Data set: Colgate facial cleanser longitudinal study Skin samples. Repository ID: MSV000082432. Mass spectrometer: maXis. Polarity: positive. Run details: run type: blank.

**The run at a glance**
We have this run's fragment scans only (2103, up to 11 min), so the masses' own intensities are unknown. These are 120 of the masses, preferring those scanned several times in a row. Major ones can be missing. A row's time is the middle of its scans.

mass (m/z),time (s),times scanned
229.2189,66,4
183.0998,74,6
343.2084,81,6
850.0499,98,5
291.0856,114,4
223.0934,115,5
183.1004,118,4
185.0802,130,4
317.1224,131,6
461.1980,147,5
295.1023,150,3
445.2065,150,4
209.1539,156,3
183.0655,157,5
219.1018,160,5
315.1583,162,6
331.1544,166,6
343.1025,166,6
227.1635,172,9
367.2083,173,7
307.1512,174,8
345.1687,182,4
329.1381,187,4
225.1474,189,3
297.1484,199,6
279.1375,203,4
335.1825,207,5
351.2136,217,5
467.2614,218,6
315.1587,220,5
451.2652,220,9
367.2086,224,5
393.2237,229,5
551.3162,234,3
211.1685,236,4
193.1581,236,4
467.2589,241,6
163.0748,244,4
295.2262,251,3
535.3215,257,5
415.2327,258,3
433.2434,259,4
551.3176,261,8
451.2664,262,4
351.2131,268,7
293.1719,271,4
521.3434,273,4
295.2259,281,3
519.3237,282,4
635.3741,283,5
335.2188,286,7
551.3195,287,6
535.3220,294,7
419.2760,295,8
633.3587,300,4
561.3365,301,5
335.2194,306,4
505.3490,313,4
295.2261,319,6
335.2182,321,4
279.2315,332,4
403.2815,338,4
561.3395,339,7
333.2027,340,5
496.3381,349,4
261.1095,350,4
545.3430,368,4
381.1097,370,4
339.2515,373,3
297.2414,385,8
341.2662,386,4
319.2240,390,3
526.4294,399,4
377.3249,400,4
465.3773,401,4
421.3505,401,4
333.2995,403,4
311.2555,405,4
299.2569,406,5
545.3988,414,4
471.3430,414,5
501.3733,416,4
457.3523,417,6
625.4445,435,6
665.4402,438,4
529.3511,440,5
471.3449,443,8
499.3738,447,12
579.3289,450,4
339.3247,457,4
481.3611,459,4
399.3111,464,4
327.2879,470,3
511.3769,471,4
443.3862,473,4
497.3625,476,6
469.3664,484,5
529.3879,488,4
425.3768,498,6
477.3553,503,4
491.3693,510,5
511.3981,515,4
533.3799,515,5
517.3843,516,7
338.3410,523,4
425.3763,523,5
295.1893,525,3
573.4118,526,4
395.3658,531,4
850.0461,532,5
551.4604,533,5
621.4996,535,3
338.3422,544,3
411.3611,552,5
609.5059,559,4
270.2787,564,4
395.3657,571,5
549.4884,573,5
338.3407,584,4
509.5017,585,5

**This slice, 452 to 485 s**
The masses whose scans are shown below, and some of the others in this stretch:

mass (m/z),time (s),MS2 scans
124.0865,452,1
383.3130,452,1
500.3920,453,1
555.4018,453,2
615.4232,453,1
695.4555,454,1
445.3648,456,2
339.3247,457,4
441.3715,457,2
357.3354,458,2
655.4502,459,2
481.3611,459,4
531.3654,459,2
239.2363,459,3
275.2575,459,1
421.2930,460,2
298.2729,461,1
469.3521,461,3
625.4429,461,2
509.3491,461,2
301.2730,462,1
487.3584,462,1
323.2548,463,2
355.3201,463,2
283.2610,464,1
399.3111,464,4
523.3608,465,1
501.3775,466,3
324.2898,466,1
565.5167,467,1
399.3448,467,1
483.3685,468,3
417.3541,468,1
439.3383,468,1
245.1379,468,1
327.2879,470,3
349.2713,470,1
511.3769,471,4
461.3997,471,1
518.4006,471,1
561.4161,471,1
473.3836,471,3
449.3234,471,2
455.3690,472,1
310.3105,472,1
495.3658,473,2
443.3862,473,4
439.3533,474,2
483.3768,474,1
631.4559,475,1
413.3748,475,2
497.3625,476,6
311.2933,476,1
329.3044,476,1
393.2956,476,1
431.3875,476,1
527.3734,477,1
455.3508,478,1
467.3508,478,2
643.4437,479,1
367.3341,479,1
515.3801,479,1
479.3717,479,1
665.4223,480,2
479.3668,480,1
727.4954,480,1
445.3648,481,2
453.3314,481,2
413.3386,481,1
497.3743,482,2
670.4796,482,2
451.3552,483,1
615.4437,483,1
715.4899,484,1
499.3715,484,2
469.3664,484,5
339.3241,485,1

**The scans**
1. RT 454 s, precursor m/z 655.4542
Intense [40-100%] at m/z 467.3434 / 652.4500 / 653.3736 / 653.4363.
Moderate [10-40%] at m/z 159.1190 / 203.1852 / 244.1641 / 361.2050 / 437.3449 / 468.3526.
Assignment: Not annotated.

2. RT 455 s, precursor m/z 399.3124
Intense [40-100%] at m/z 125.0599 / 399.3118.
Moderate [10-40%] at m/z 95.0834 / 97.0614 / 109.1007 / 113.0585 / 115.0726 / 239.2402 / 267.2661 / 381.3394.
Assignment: Best ion formula, uncertain: C23H43O5+. A better scan would help confirm this. Some main peaks are unassigned, so the spectrum may be mixed.

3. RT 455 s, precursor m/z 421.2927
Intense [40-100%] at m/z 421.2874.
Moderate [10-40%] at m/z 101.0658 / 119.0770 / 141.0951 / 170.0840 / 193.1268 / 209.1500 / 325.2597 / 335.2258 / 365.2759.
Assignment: No confident match or formula.

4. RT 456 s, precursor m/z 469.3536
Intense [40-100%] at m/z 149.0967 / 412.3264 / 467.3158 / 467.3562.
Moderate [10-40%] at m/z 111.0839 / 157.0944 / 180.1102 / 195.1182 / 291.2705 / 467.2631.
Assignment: By mass alone: 149.0967 C10H13O+.

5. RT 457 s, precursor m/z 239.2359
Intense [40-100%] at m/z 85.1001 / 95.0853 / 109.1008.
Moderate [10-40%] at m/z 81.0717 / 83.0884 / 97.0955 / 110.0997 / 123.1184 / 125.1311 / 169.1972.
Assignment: Composition C16H31O+; not identified further. A better scan would help confirm this.
Ranked candidates for C16H32O2 [M+H-H2O]+:
  Palmitic acid, CCCCCCCCCCCCCCCC(=O)O 14%
  2,6,10-trimethyltridecanoic acid, CCCC(C)CCCC(C)CCCC(C)C(=O)O 3%
  not listed 83%
Peaks:
  m/z 85.1001 C6H13+
  m/z 95.0853 C7H11+
  m/z 109.1008 C8H13+
  m/z 125.1311 C9H17+

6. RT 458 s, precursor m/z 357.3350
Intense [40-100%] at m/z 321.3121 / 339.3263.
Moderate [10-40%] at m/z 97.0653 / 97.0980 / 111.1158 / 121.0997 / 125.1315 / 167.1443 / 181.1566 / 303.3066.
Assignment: Likely formula C22H44O3 ([M+H]+, ion C22H45O3+). Class: Fatty Acyls.
Peaks:
  m/z 97.0653 C6H9O+
  m/z 111.1158 C8H15+
  m/z 121.0997 C9H13+
  m/z 125.1315 C9H17+
  m/z 303.3066 C22H39+ loss of 3 H2O
  m/z 321.3121 C22H41O+ loss of 2 H2O
  m/z 339.3263 C22H43O2+ loss of H2O

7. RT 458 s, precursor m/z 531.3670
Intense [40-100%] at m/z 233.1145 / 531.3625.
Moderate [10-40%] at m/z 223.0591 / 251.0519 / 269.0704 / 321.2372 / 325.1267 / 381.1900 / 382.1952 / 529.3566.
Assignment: Best ion formula, uncertain: C32H51O6+.

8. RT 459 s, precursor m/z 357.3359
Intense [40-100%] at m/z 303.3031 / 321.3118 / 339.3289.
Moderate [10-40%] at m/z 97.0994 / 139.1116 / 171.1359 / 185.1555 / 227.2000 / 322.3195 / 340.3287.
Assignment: Composition C22H45O3+; not identified further. A better scan would help confirm this. Some main peaks are unassigned, so the spectrum may be mixed.

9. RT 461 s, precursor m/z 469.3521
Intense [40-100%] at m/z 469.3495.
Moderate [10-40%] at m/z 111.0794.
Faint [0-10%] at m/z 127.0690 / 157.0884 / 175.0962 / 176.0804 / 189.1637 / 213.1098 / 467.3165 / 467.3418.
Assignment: Not annotated.

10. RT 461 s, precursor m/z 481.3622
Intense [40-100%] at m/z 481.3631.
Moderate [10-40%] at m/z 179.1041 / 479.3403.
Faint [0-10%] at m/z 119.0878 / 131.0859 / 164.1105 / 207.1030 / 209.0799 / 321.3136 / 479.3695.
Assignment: By mass alone: 131.0859 C10H11+.

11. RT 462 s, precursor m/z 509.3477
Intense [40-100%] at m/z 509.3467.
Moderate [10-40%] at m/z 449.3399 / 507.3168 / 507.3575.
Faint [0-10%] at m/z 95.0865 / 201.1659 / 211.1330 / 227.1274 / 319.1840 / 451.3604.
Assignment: By mass alone: 95.0865 C7H11+.

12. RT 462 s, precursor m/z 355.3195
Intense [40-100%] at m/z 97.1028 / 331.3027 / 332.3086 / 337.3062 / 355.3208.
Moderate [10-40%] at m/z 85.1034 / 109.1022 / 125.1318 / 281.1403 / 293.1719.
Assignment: Best ion formula, uncertain: C22H43O3+. Some main peaks are unassigned, so the spectrum may be mixed.

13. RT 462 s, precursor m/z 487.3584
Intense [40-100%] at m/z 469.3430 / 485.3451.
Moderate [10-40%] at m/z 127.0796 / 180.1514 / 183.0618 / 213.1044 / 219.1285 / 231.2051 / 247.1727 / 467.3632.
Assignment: Unassigned.

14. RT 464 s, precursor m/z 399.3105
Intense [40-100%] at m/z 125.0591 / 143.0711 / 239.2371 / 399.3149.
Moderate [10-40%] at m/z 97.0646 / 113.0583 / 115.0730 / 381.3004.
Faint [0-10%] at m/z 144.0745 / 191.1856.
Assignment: Composition C23H43O5+; not identified further.
Peaks:
  m/z 97.0646 C6H9O+
  m/z 113.0583 C6H9O2+
  m/z 125.0591 C7H9O2+
  m/z 143.0711 C7H11O3+
  m/z 239.2371 C16H31O+
  m/z 381.3004 C23H41O4+ loss of H2O

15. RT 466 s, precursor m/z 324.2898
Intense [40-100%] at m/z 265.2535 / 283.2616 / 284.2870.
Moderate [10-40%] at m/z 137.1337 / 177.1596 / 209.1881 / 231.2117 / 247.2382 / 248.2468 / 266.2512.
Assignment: Composition C20H38NO2+; not identified further.
Peaks:
  m/z 209.1881 C14H25O+
  m/z 231.2117 C17H27+
  m/z 265.2535 C18H33O+ loss of C2H5NO
  m/z 283.2616 C18H35O2+ loss of C2H3N

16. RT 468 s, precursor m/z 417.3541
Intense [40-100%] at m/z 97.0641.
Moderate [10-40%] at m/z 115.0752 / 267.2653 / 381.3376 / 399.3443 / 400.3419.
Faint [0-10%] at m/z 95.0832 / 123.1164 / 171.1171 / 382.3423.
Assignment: Best ion formula, uncertain: C24H49O5+. A better scan would help confirm this.
Peaks:
  m/z 97.0641 C6H9O+
  m/z 115.0752 C6H11O2+
  m/z 123.1164 C9H15+
  m/z 171.1171 C13H15+
  m/z 381.3376 C24H45O3+ loss of 2 H2O
  m/z 399.3443 C24H47O4+ loss of H2O

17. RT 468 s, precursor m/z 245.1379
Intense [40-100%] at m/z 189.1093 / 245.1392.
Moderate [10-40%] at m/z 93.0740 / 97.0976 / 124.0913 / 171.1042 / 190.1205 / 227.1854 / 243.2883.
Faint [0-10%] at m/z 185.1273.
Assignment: Best ion formula, uncertain: C12H21O5+. Possibly formed in the source. Some main peaks are unassigned, so the spectrum may be mixed.

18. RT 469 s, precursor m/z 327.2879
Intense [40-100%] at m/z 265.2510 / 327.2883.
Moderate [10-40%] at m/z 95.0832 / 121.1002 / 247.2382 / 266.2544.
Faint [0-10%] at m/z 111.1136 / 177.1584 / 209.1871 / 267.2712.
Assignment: Likely formula C20H38O3 ([M+H]+, ion C20H39O3+).
Peaks:
  m/z 121.1002 C9H13+
  m/z 265.2510 C18H33O+ loss of C2H6O2
  m/z 327.2883 precursor

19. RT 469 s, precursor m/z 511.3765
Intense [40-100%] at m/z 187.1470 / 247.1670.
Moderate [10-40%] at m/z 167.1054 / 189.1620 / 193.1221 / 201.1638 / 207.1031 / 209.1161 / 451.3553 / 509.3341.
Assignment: Mass differences fit C2H4O2 to 451.3553.

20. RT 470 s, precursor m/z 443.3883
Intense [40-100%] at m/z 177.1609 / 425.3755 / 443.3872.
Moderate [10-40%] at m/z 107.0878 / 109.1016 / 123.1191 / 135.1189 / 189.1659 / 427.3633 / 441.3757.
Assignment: Composition C30H51O2+; not identified further. Some main peaks are unassigned, so the spectrum may be mixed.

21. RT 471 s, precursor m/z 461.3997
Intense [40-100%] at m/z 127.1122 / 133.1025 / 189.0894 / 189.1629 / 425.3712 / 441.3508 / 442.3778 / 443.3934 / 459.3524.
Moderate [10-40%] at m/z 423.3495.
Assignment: Best ion formula, uncertain: C30H53O3+. Some main peaks are unassigned, so the spectrum may be mixed.

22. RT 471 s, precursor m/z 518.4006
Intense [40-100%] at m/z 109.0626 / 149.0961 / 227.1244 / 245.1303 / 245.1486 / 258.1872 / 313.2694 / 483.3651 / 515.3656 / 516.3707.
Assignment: Best ion formula, uncertain: C28H56NO7+. A better scan would help confirm this. Some main peaks are unassigned, so the spectrum may be mixed.

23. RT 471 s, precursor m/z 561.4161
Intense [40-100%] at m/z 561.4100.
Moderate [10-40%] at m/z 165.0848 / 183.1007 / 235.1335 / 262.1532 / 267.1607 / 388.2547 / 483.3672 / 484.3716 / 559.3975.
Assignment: Mass differences fit C6H6 to 483.3672.

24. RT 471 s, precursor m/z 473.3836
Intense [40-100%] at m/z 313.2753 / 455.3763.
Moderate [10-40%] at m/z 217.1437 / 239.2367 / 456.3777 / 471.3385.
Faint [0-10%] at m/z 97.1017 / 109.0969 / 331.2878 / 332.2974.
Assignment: Composition C27H53O6+; not identified further. A better scan would help confirm this.

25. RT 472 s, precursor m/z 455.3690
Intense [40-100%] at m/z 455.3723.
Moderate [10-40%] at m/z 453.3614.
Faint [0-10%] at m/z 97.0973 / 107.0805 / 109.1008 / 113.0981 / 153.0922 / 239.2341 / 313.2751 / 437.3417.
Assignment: Best ion formula, uncertain: C27H51O5+. Another ion of the same compound would help confirm this.

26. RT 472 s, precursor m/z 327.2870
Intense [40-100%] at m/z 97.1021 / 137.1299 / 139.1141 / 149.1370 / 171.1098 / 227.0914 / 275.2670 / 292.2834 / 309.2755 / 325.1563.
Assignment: Composition C20H39O3+; not identified further. A better scan would help confirm this. Some main peaks are unassigned, so the spectrum may be mixed.

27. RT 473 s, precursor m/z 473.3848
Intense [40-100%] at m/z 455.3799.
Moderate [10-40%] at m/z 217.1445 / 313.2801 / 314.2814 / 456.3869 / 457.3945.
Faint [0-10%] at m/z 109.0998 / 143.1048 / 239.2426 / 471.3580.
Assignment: Composition C27H53O6+; not identified further. A better scan would help confirm this.

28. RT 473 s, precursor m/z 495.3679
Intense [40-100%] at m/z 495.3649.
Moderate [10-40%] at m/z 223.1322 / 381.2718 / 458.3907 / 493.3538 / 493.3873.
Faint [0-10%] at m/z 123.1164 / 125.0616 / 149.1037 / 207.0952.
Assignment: Best ion formula, uncertain: C27H52NaO6+. Another ion of the same compound would help confirm this.

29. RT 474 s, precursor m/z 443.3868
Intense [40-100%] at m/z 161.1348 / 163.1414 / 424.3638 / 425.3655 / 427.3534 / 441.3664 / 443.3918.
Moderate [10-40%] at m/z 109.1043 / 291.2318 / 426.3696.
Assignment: Best ion formula, uncertain: C30H51O2+. Some main peaks are unassigned, so the spectrum may be mixed.

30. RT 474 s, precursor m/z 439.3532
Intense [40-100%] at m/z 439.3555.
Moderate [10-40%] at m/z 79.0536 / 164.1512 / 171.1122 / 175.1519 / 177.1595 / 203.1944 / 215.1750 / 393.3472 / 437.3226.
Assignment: Best ion formula, uncertain: C30H47O2+. A better scan would help confirm this. Some main peaks are unassigned, so the spectrum may be mixed.

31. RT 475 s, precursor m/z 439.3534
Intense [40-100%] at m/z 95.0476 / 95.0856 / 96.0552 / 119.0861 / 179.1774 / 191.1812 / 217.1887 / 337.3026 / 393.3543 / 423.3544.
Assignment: Best ion formula, uncertain: C30H47O2+. A better scan would help confirm this. Some main peaks are unassigned, so the spectrum may be mixed.

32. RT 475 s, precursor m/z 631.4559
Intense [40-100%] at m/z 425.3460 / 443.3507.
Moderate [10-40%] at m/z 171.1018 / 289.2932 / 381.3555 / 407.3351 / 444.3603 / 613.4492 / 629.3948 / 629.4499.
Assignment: C34H57F2N8O+ fits the precursor's mass; [M+H]+ of C34H56F2N8O. Structure not assigned.
Peaks:
  m/z 381.3555 C22H45N4O+
  m/z 425.3460 C24H43F2N4+
  m/z 613.4492 C34H55F2N8+ loss of H2O

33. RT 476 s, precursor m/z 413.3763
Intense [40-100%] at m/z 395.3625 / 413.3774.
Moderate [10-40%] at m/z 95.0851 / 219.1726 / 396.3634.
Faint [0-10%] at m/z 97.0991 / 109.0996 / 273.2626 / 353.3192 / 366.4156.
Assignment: Composition C29H49O+; not identified further. A better scan would help confirm this.

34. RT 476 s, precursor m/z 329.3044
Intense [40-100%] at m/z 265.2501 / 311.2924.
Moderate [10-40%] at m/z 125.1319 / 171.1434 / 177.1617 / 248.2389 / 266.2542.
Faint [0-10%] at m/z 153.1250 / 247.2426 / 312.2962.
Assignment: Likely formula C20H40O3 ([M+H]+, ion C20H41O3+).
Ranked candidates for C20H40O3 [M+H]+:
  Glycol stearate, CCCCCCCCCCCCCCCCCC(=O)OCCO 31%
  omega-hydroxy-3,7,11,15-tetramethyl-hexadecanoate, CC(CO)CCCC(C)CCCC(C)CCCC(C)CC(=O)O 20%
  3-hydroxyeicosanoate, CCCCCCCCCCCCCCCCCC(O)CC(=O)O 7%
  15-hydroxyicosanoic acid, CCCCCC(O)CCCCCCCCCCCCCC(=O)O 5%
  ethyl 12-hydroxyoctadecanoate, CCCCCCC(O)CCCCCCCCCCC(=O)OCC 5%
  not listed 32%
Peaks:
  m/z 125.1319 C9H17+
  m/z 247.2426 C18H31+
  m/z 265.2501 C18H33O+
  m/z 311.2924 C20H39O2+ loss of H2O

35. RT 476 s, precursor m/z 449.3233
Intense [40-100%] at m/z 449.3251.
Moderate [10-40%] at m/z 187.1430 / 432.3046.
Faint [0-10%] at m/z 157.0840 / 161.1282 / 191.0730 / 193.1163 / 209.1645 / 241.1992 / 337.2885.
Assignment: Best ion formula, uncertain: C27H45O5+. A better scan would help confirm this.

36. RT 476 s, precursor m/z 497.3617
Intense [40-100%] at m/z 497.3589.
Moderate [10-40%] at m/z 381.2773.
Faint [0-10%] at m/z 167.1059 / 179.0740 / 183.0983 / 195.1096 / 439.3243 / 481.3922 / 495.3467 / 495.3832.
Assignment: Composition C30H50NaO4+; not identified further. A better scan would help confirm this.

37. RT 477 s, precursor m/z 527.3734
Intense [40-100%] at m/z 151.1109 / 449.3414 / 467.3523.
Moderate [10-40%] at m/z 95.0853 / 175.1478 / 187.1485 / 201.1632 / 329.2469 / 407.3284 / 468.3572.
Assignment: Composition C33H51O5+; not identified further.
Ranked candidates for C33H50O5 [M+H]+:
  COC(=O)C12CCC3(C)C(=CCC4C5(C)CCC(=O)C(C)(C)C5CCC43C)C1CC(C)(C)C(OC(C)=O)C2 6%
  COC(=O)C12CCC(C)=C(C=CC34OC3(C)CCC3C(C)(C)C(OC(C)=O)CCC34C)C1CC(C)(C)CC2 5%
  not listed 89%
Peaks:
  m/z 95.0853 C7H11+
  m/z 151.1109 C10H15O+
  m/z 175.1478 C13H19+
  m/z 187.1485 C14H19+
  m/z 201.1632 C15H21+
  m/z 329.2469 C22H33O2+
  m/z 407.3284 C29H43O+
  m/z 449.3414 C31H45O2+ loss of C2H6O3
  m/z 467.3523 C31H47O3+ loss of C2H4O2

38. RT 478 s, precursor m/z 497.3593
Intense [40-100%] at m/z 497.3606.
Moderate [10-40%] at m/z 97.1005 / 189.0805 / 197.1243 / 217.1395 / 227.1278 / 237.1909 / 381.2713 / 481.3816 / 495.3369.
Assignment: Composition C30H50NaO4+; not identified further. A better scan would help confirm this. Some main peaks are unassigned, so the spectrum may be mixed.

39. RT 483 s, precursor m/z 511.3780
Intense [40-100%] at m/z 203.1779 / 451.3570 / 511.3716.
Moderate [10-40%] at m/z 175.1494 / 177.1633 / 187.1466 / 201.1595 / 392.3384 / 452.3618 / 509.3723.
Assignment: Mass differences fit C2H4O2 to 451.3570.

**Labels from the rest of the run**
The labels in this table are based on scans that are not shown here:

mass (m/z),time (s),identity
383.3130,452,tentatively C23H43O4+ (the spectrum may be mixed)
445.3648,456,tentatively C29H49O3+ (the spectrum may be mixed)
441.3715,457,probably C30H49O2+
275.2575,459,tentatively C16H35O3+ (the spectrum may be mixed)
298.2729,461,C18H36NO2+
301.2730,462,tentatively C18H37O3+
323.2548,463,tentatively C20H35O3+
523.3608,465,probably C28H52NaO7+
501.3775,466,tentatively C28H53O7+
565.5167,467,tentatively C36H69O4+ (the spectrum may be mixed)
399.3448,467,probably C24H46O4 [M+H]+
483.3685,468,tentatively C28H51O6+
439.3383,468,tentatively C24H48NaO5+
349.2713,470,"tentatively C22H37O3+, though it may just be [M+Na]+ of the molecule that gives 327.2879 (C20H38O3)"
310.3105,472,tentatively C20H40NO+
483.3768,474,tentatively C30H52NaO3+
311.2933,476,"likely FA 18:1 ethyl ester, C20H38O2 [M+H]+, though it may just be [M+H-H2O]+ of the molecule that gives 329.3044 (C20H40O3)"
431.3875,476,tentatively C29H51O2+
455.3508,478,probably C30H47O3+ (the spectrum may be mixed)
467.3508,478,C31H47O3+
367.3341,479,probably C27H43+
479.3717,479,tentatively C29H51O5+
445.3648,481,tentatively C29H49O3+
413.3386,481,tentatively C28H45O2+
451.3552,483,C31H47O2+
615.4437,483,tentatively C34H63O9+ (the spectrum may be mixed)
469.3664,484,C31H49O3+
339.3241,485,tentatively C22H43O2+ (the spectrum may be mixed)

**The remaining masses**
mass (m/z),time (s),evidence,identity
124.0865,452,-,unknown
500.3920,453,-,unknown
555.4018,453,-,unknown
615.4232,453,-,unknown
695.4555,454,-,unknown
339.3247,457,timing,probably [M+H-H2O]+ of the molecule that gives 357.3354 (C22H44O3)
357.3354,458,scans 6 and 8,probably C22H44O3 [M+H]+
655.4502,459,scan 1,unknown
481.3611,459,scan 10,unknown
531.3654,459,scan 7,tentatively C32H51O6+
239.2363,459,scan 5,probably C16H31O+
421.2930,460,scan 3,unknown
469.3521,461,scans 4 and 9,unknown
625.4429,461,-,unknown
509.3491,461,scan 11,unknown
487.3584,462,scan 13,unknown
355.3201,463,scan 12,tentatively C22H43O3+ (the spectrum may be mixed)
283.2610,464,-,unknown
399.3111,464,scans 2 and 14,tentatively C23H43O5+ (the spectrum may be mixed)
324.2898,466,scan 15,C20H38NO2+
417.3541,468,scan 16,tentatively C24H49O5+
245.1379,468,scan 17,tentatively C12H21O5+ (the spectrum may be mixed)
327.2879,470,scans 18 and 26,probably C20H38O3 [M+H]+
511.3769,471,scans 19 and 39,unknown
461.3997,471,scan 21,tentatively C30H53O3+ (the spectrum may be mixed)
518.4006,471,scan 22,tentatively C28H56NO7+ (the spectrum may be mixed)
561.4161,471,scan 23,unknown
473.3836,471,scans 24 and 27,probably C27H53O6+
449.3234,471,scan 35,tentatively C27H45O5+
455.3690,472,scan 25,tentatively C27H51O5+
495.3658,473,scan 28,tentatively C27H52NaO6+
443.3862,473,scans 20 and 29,probably C30H51O2+ (the spectrum may be mixed)
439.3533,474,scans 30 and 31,tentatively C30H47O2+ (the spectrum may be mixed)
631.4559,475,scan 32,probably C34H56F2N8O [M+H]+
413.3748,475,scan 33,probably C29H49O+
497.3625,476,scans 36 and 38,probably C30H50NaO4+
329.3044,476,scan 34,probably C20H40O3 [M+H]+
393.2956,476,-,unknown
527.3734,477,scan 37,C33H51O5+
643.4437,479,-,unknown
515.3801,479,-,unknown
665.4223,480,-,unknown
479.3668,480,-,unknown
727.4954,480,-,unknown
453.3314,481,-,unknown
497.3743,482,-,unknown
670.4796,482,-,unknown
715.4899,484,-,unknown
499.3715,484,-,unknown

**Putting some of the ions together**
- At 458 s, 2 masses probably come from one molecule, C22H44O3: 357.3354 [M+H]+ and 339.3247 [M+H-H2O]+.